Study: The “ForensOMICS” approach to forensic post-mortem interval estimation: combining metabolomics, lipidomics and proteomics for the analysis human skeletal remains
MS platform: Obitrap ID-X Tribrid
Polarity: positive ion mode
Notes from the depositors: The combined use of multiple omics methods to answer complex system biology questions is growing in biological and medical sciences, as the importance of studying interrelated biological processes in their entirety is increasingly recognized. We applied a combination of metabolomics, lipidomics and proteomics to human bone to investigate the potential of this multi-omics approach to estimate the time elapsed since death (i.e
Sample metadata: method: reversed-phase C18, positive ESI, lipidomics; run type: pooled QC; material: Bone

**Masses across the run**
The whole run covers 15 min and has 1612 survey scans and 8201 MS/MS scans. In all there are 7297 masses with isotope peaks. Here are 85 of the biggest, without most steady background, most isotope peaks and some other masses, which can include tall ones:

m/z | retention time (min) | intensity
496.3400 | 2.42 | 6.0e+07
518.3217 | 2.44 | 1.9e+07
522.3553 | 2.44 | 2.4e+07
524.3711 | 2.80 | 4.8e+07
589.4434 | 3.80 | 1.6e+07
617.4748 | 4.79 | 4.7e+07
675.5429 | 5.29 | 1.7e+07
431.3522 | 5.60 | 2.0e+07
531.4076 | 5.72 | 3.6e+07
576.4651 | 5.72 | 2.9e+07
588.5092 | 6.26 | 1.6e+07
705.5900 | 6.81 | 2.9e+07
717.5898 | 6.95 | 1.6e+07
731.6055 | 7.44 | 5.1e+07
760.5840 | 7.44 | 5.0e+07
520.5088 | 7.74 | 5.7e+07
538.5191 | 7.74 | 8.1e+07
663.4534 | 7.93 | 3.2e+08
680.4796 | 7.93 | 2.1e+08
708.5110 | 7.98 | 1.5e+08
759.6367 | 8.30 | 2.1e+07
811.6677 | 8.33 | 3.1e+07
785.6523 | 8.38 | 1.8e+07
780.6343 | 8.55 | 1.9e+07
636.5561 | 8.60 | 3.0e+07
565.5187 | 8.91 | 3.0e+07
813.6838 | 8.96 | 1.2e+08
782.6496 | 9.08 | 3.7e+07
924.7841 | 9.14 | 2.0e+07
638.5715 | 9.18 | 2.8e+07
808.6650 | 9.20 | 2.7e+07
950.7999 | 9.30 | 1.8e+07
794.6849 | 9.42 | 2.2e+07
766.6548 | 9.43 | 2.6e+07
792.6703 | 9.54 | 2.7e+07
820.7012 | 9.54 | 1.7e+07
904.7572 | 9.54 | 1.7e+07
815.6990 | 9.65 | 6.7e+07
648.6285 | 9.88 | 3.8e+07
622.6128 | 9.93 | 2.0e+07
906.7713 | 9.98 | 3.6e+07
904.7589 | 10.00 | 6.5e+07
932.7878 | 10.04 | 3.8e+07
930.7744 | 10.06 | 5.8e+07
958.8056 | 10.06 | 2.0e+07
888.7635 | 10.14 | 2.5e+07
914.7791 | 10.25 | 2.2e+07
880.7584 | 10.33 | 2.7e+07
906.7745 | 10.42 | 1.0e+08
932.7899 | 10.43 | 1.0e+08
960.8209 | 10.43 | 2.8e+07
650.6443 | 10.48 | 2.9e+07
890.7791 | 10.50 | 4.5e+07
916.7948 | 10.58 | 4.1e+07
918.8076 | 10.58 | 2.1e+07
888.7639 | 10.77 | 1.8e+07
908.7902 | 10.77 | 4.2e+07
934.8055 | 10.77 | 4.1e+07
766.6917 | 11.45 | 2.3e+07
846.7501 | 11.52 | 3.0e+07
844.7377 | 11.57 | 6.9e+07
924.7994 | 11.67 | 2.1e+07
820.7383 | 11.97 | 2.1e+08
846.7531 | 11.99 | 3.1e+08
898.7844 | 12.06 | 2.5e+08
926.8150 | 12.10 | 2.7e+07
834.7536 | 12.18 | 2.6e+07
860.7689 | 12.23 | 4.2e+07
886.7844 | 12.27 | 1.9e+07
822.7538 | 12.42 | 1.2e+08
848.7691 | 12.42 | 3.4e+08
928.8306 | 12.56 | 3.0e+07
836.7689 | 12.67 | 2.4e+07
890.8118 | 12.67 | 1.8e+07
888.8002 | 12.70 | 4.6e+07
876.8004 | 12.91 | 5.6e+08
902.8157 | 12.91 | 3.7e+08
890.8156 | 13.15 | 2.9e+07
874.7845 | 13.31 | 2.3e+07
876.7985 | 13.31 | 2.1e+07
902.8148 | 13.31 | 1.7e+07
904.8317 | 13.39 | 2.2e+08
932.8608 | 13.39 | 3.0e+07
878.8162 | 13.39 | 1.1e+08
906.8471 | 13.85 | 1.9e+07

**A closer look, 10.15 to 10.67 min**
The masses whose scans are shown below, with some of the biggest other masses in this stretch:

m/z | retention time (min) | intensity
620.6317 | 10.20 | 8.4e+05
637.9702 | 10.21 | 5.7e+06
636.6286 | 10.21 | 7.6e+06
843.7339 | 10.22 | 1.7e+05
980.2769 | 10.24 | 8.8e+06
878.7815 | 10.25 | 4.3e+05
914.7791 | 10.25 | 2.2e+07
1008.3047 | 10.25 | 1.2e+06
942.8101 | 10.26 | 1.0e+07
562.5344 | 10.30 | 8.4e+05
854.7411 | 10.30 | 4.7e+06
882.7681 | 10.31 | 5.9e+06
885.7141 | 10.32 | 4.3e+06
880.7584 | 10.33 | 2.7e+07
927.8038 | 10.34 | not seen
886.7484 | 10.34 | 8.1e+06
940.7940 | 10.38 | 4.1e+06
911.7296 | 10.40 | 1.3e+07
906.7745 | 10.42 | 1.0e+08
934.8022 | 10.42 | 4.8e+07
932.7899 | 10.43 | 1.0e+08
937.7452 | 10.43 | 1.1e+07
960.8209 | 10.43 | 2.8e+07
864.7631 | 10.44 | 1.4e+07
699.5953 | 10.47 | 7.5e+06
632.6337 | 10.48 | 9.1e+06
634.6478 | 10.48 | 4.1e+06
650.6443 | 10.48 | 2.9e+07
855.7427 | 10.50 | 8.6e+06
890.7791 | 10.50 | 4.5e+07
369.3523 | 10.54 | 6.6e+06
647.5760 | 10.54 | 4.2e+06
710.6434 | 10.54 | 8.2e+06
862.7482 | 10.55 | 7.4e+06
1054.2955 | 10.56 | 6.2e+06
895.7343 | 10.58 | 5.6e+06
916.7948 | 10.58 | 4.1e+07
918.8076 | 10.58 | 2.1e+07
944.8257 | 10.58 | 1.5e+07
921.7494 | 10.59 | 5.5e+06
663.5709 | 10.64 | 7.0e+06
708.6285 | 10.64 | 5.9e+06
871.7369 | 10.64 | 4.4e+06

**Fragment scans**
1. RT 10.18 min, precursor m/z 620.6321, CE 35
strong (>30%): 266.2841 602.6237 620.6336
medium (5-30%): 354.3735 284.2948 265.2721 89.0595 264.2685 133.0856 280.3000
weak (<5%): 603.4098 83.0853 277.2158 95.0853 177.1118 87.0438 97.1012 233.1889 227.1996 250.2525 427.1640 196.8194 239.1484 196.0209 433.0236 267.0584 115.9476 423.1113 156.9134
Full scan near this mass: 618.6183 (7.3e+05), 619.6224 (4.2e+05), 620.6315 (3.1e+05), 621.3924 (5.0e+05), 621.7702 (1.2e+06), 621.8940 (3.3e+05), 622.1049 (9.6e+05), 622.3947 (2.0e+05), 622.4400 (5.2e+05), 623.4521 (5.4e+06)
Composition C41H82NO2+; not identified further. Class: Sphingolipids.
Peak formulas, by exact mass:
620.6336 C41H82NO2+ precursor
602.6237 C41H80NO+
354.3735 C23H48NO+
284.2948 C18H38NO+
280.3000 C19H38N+
266.2841 C18H36N+
264.2685 C18H34N+

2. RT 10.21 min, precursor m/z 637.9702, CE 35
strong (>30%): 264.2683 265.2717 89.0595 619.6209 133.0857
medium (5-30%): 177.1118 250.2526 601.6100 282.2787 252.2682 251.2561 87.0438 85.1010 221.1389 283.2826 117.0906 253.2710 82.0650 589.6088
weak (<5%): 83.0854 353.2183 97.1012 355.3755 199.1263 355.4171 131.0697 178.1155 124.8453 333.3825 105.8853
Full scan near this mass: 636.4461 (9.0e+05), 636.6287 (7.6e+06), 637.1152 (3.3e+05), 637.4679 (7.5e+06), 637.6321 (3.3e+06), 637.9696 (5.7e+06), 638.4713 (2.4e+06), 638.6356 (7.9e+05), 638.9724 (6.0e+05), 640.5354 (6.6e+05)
Fragments with one fitting formula: 117.0906 C6H13O2+, 89.0595 C4H9O2+, 87.0438 C4H7O2+, 85.1010 C6H13+, 82.0650 C5H8N+. Commonly read as 89.0595 (polyethylene glycol unit), though other structures fit. The spectrum may be mixed.

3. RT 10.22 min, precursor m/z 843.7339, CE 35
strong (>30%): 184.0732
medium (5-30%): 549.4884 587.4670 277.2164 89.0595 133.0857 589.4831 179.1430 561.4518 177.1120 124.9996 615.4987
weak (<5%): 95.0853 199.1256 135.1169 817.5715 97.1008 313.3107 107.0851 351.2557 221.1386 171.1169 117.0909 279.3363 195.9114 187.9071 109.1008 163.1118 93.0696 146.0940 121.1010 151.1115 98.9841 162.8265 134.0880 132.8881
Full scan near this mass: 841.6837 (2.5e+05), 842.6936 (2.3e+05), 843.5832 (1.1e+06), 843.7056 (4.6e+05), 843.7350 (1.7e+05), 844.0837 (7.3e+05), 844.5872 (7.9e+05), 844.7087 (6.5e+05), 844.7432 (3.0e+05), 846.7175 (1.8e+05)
Fragments with one fitting formula: 89.0595 C4H9O2+. The spectrum may be mixed.

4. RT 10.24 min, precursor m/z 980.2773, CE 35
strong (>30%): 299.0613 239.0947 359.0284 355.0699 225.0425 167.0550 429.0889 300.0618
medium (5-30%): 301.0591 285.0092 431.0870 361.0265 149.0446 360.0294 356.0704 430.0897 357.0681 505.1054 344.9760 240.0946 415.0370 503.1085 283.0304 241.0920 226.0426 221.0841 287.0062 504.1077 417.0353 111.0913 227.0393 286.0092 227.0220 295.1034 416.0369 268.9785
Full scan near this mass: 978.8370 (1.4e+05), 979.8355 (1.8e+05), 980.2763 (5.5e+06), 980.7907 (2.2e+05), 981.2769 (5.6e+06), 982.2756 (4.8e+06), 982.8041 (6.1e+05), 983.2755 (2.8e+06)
Likely siloxane background ion.

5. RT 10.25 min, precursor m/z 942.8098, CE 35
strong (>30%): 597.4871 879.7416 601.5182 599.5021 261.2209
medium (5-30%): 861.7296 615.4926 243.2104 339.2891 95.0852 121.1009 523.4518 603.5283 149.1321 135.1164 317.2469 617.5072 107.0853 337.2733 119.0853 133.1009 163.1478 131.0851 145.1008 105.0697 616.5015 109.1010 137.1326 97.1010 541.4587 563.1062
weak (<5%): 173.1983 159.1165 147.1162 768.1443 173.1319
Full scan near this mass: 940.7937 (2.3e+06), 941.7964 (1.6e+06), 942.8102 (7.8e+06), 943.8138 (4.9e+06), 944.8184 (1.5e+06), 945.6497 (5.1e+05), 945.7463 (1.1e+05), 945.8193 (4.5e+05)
Likely formula C59H104O7 ([M+NH4]+, ion C59H108NO7+).
Peak formulas, by exact mass:
879.7416 C57H99O6+
861.7296 C57H97O5+
601.5182 C39H69O4+
599.5021 C39H67O4+
597.4871 C39H65O4+
541.4587 C36H61O3+
523.4518 C36H59O2+
339.2891 C21H39O3+
337.2733 C21H37O3+
317.2469 C21H33O2+
261.2209 C18H29O+
243.2104 C18H27+
173.1319 C13H17+
163.1478 C12H19+
159.1165 C12H15+
149.1321 C11H17+
147.1162 C11H15+
145.1008 C11H13+
137.1326 C10H17+
135.1164 C10H15+
131.0851 C10H11+
121.1009 C9H13+
119.0853 C9H11+
109.1010 C8H13+
107.0853 C8H11+
105.0697 C8H9+
97.1010 C7H13+
95.0852 C7H11+

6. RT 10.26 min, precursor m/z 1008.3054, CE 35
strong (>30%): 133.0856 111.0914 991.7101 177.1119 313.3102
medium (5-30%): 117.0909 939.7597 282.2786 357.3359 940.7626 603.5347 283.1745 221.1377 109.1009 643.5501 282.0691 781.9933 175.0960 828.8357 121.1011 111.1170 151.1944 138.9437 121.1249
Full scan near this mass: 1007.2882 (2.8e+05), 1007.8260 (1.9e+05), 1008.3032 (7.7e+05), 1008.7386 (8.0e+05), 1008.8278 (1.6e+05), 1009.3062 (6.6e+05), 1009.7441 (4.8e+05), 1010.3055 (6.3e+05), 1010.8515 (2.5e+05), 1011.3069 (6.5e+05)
Fragments with one fitting formula: 121.1011 C9H13+, 117.0909 C6H13O2+, 111.1170 C8H15+, 111.0914 C6H11N2+, 109.1009 C8H13+. The spectrum may be mixed.

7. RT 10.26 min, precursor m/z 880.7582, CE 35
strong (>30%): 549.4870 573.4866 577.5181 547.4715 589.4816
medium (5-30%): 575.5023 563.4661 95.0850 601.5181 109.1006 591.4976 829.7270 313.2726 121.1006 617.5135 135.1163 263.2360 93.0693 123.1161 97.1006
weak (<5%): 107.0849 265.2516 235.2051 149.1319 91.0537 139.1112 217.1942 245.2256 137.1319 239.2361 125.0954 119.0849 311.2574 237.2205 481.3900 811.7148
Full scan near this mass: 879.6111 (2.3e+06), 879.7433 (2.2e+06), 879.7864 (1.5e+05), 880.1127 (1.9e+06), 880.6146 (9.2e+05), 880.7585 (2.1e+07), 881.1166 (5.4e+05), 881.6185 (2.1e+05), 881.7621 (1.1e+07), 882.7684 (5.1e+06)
Likely formula C53H98O8 ([M+NH4]+, ion C53H102NO8+). Class: Glycerolipids.
Peak formulas, by exact mass:
591.4976 C37H67O5+
577.5181 C37H69O4+
575.5023 C37H67O4+
563.4661 C35H63O5+
549.4870 C35H65O4+
547.4715 C35H63O4+
313.2726 C19H37O3+
265.2516 C18H33O+
263.2360 C18H31O+
235.2051 C16H27O+
149.1319 C11H17+
135.1163 C10H15+
123.1161 C9H15+
121.1006 C9H13+
109.1006 C8H13+
107.0849 C8H11+
97.1006 C7H13+
95.0850 C7H11+
93.0693 C7H9+
91.0537 C7H7+

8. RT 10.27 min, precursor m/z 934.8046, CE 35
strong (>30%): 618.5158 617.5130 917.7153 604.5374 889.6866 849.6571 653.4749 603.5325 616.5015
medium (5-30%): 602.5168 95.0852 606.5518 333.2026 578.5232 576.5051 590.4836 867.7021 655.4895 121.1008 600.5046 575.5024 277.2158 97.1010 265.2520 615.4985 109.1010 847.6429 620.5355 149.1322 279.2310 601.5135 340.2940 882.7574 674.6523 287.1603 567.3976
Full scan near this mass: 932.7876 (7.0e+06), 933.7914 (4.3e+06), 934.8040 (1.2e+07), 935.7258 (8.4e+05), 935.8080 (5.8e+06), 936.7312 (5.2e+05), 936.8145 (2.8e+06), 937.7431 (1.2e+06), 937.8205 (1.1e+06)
Tentative composition C57H108NO8+. A better scan would help confirm this.

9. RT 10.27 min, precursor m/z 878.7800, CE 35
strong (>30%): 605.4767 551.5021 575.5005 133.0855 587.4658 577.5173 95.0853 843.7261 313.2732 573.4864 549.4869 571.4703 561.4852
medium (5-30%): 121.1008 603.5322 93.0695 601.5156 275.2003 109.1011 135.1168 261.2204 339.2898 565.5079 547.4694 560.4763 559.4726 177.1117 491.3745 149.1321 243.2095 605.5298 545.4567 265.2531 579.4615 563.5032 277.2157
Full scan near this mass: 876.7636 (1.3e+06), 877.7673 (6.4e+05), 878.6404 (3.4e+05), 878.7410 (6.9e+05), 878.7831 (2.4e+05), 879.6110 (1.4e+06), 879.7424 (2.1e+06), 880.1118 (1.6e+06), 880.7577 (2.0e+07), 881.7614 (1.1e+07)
Fragments with one fitting formula: 149.1321 C11H17+, 135.1168 C10H15+, 121.1008 C9H13+, 109.1011 C8H13+, 95.0853 C7H11+, 93.0695 C7H9+. The spectrum may be mixed.

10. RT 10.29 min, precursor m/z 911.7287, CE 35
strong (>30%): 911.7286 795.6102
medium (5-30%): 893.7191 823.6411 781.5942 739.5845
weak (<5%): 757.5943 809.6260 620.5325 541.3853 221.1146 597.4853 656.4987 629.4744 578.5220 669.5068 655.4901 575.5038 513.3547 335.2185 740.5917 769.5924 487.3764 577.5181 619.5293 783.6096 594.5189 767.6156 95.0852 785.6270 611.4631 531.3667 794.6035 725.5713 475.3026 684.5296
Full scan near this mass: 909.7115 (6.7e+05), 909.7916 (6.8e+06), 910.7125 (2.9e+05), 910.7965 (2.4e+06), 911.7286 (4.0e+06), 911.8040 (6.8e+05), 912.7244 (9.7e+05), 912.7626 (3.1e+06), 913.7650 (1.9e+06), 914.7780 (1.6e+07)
Tentative composition C55H100NaO8+.
Peak formulas, by exact mass:
911.7286 C55H100NaO8+ precursor
893.7191 C55H98NaO7+
823.6411 C50H88NaO7+
809.6260 C49H86NaO7+
795.6102 C48H84NaO7+
783.6096 C47H84NaO7+
781.5942 C47H82NaO7+
769.5924 C46H82NaO7+
767.6156 C47H84NaO6+
739.5845 C45H80NaO6+
669.5068 C40H70NaO6+
655.4901 C39H68NaO6+
619.5293 C39H71O5+
611.4631 C37H64NaO5+
577.5181 C37H69O4+
575.5038 C37H67O4+
541.3853 C32H54NaO5+
513.3547 C30H50NaO5+
335.2185 C18H32NaO4+
221.1146 C11H18NaO3+
95.0852 C7H11+

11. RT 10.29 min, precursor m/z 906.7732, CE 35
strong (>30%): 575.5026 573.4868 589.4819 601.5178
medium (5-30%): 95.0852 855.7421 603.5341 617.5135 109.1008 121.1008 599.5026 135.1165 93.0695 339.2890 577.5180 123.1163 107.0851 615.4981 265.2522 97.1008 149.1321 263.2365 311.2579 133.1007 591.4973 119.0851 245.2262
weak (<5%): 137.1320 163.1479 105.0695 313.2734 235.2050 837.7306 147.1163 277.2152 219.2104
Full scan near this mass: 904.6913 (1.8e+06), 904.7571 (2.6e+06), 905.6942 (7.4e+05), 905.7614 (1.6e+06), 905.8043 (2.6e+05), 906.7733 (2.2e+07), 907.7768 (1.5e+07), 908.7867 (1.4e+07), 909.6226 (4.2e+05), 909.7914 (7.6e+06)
Tentative composition C55H104NO8+.
Peak formulas, by exact mass:
617.5135 C39H69O5+
603.5341 C39H71O4+
601.5178 C39H69O4+
591.4973 C37H67O5+
589.4819 C37H65O5+
577.5180 C37H69O4+
575.5026 C37H67O4+
573.4868 C37H65O4+
339.2890 C21H39O3+
313.2734 C19H37O3+
311.2579 C19H35O3+
265.2522 C18H33O+
263.2365 C18H31O+
245.2262 C18H29+
235.2050 C16H27O+
163.1479 C12H19+
149.1321 C11H17+
137.1320 C10H17+
135.1165 C10H15+
123.1163 C9H15+
121.1008 C9H13+
119.0851 C9H11+
109.1008 C8H13+
107.0851 C8H11+
105.0695 C8H9+
97.1008 C7H13+
95.0852 C7H11+
93.0695 C7H9+

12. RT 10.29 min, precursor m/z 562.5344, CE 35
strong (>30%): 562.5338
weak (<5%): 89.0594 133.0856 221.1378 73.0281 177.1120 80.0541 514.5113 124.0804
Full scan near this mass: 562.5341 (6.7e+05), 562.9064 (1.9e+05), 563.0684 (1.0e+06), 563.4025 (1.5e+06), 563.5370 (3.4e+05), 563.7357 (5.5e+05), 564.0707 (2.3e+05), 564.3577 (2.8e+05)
Fragments with one fitting formula: 89.0594 C4H9O2+, 73.0281 C3H5O2+. Commonly read as 89.0594 (polyethylene glycol unit), though other structures fit. The spectrum may be mixed.

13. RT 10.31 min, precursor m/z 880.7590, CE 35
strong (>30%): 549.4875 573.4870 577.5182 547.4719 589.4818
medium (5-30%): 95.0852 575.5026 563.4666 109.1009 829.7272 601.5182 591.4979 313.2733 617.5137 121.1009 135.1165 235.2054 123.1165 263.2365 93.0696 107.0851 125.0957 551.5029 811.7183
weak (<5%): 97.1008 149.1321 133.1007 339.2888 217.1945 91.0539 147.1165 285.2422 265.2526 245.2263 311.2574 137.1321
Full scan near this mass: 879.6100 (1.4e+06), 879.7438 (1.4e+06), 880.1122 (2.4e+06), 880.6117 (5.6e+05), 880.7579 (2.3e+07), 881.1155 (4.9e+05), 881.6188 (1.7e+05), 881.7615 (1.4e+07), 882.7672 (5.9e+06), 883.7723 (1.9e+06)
Likely formula C53H98O8 ([M+NH4]+, ion C53H102NO8+).
Peak formulas, by exact mass:
591.4979 C37H67O5+
577.5182 C37H69O4+
575.5026 C37H67O4+
563.4666 C35H63O5+
551.5029 C35H67O4+
549.4875 C35H65O4+
547.4719 C35H63O4+
339.2888 C21H39O3+
313.2733 C19H37O3+
263.2365 C18H31O+
235.2054 C16H27O+
149.1321 C11H17+
135.1165 C10H15+
125.0957 C8H13O+
123.1165 C9H15+
121.1009 C9H13+
109.1009 C8H13+
107.0851 C8H11+
97.1008 C7H13+
95.0852 C7H11+
93.0696 C7H9+

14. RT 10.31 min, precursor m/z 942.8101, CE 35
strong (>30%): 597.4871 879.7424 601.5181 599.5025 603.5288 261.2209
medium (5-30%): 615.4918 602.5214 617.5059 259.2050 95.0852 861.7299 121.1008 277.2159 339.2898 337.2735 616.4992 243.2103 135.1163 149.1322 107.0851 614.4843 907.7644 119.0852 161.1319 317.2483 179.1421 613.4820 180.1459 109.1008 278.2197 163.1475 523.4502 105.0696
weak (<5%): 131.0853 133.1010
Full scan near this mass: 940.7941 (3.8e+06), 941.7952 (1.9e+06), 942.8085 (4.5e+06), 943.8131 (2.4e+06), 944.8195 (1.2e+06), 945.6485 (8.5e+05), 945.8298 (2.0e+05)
Likely formula C59H104O7 ([M+NH4]+, ion C59H108NO7+). A better scan would help confirm this.
Peak formulas, by exact mass:
879.7424 C57H99O6+
861.7299 C57H97O5+
613.4820 C39H65O5+
601.5181 C39H69O4+
599.5025 C39H67O4+
597.4871 C39H65O4+
523.4502 C36H59O2+
339.2898 C21H39O3+
337.2735 C21H37O3+
277.2159 C18H29O2+
261.2209 C18H29O+
259.2050 C18H27O+
243.2103 C18H27+
179.1421 C12H19O+
163.1475 C12H19+
161.1319 C12H17+
149.1322 C11H17+
135.1163 C10H15+
131.0853 C10H11+
121.1008 C9H13+
119.0852 C9H11+
109.1008 C8H13+
107.0851 C8H11+
105.0696 C8H9+
95.0852 C7H11+

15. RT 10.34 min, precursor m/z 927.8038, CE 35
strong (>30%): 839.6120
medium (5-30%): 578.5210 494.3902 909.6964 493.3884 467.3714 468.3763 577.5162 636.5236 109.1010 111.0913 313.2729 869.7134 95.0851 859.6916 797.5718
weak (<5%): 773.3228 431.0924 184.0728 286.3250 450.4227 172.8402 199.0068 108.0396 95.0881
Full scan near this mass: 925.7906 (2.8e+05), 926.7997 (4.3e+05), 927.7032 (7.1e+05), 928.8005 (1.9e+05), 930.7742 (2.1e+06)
Fragments with one fitting formula: 111.0913 C6H11N2+, 109.1010 C8H13+, 95.0851 C7H11+.

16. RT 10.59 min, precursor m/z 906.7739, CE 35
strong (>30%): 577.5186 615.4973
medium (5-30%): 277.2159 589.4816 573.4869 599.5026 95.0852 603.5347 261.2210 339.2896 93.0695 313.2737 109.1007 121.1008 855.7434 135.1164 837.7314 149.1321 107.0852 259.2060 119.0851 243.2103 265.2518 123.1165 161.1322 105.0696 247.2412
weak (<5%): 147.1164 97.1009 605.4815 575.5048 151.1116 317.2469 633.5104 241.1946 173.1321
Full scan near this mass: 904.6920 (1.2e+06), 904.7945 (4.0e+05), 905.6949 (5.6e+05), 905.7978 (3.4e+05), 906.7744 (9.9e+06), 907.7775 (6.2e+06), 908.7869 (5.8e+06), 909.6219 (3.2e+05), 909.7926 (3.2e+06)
Tentative composition C55H104NO8+.
Peak formulas, by exact mass:
603.5347 C39H71O4+
589.4816 C37H65O5+
577.5186 C37H69O4+
573.4869 C37H65O4+
339.2896 C21H39O3+
317.2469 C21H33O2+
313.2737 C19H37O3+
277.2159 C18H29O2+
265.2518 C18H33O+
261.2210 C18H29O+
259.2060 C18H27O+
247.2412 C18H31+
243.2103 C18H27+
241.1946 C18H25+
161.1322 C12H17+
151.1116 C10H15O+
149.1321 C11H17+
147.1164 C11H15+
135.1164 C10H15+
123.1165 C9H15+
121.1008 C9H13+
119.0851 C9H11+
109.1007 C8H13+
107.0852 C8H11+
105.0696 C8H9+
97.1009 C7H13+
95.0852 C7H11+
93.0695 C7H9+

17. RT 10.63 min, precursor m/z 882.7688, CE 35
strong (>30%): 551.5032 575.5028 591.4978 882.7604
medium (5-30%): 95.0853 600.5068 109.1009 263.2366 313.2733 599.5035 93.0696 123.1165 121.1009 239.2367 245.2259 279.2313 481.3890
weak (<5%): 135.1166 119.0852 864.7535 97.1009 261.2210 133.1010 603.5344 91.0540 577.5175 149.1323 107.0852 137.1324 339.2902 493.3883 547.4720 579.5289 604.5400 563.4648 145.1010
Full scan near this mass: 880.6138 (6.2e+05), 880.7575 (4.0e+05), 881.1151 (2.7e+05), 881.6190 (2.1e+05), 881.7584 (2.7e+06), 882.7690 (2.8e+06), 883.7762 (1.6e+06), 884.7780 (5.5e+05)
Fragments with one fitting formula: 123.1165 C9H15+, 121.1009 C9H13+, 109.1009 C8H13+, 95.0853 C7H11+, 93.0696 C7H9+.

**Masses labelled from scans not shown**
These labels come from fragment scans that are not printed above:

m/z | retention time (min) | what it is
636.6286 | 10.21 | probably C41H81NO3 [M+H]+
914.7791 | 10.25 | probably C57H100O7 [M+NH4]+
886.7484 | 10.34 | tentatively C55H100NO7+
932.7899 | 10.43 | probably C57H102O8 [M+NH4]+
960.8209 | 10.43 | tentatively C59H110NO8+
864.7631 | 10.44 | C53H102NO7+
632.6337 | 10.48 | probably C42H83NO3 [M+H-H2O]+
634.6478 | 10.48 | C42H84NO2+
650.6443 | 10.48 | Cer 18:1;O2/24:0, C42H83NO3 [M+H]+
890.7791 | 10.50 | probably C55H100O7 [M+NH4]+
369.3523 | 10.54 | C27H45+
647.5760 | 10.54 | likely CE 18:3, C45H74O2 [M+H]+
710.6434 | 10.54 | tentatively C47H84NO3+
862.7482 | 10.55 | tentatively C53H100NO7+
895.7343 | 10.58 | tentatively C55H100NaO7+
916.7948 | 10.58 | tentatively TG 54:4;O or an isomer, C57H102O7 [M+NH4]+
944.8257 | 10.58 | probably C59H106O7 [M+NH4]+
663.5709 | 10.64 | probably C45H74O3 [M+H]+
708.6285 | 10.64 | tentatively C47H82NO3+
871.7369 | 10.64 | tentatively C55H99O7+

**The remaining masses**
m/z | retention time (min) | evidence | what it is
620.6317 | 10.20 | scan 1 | C41H82NO2+
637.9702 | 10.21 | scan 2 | unknown
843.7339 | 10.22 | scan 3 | unknown
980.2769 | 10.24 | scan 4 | probably a siloxane background ion
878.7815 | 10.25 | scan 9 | unknown
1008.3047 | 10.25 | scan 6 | unknown
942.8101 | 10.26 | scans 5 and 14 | probably C59H104O7 [M+NH4]+
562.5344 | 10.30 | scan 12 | unknown
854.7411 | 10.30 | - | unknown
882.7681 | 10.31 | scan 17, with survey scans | probably an isotope peak of 880.7584
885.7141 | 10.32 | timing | probably [M+Na]+ of the molecule that gives 880.7584 (C53H98O8)
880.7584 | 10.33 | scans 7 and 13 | probably C53H98O8 [M+NH4]+
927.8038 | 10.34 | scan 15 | unknown
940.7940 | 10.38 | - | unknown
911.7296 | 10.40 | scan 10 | tentatively C55H100NaO8+
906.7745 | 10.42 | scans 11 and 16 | tentatively C55H104NO8+
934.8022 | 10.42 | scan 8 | tentatively C57H108NO8+
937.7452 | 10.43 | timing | probably [M+Na]+ of the molecule that gives 932.7899 (C57H102O8)
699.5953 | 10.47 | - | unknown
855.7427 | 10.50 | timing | probably [M+H-H2O]+ of the molecule that gives 890.7791 (C55H100O7)
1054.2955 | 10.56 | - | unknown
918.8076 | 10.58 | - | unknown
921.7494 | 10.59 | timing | probably [M+Na]+ of the molecule that gives 916.7948 (tentatively TG 54:4;O or an isomer)

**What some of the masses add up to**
- At 10.33 min, 2 masses probably come from one molecule, C53H98O8: 880.7584 [M+NH4]+ and 885.7141 [M+Na]+.
- At 10.43 min, 2 masses probably come from one molecule, C57H102O8: 932.7899 [M+NH4]+ and 937.7452 [M+Na]+.
- At 10.50 min, 2 masses probably come from one molecule, C55H100O7: 890.7791 [M+NH4]+ and 855.7427 [M+H-H2O]+.
- At 10.58 min, 2 masses probably come from one molecule, tentatively TG 54:4;O or an isomer (C57H102O7): 916.7948 [M+NH4]+ and 921.7494 [M+Na]+.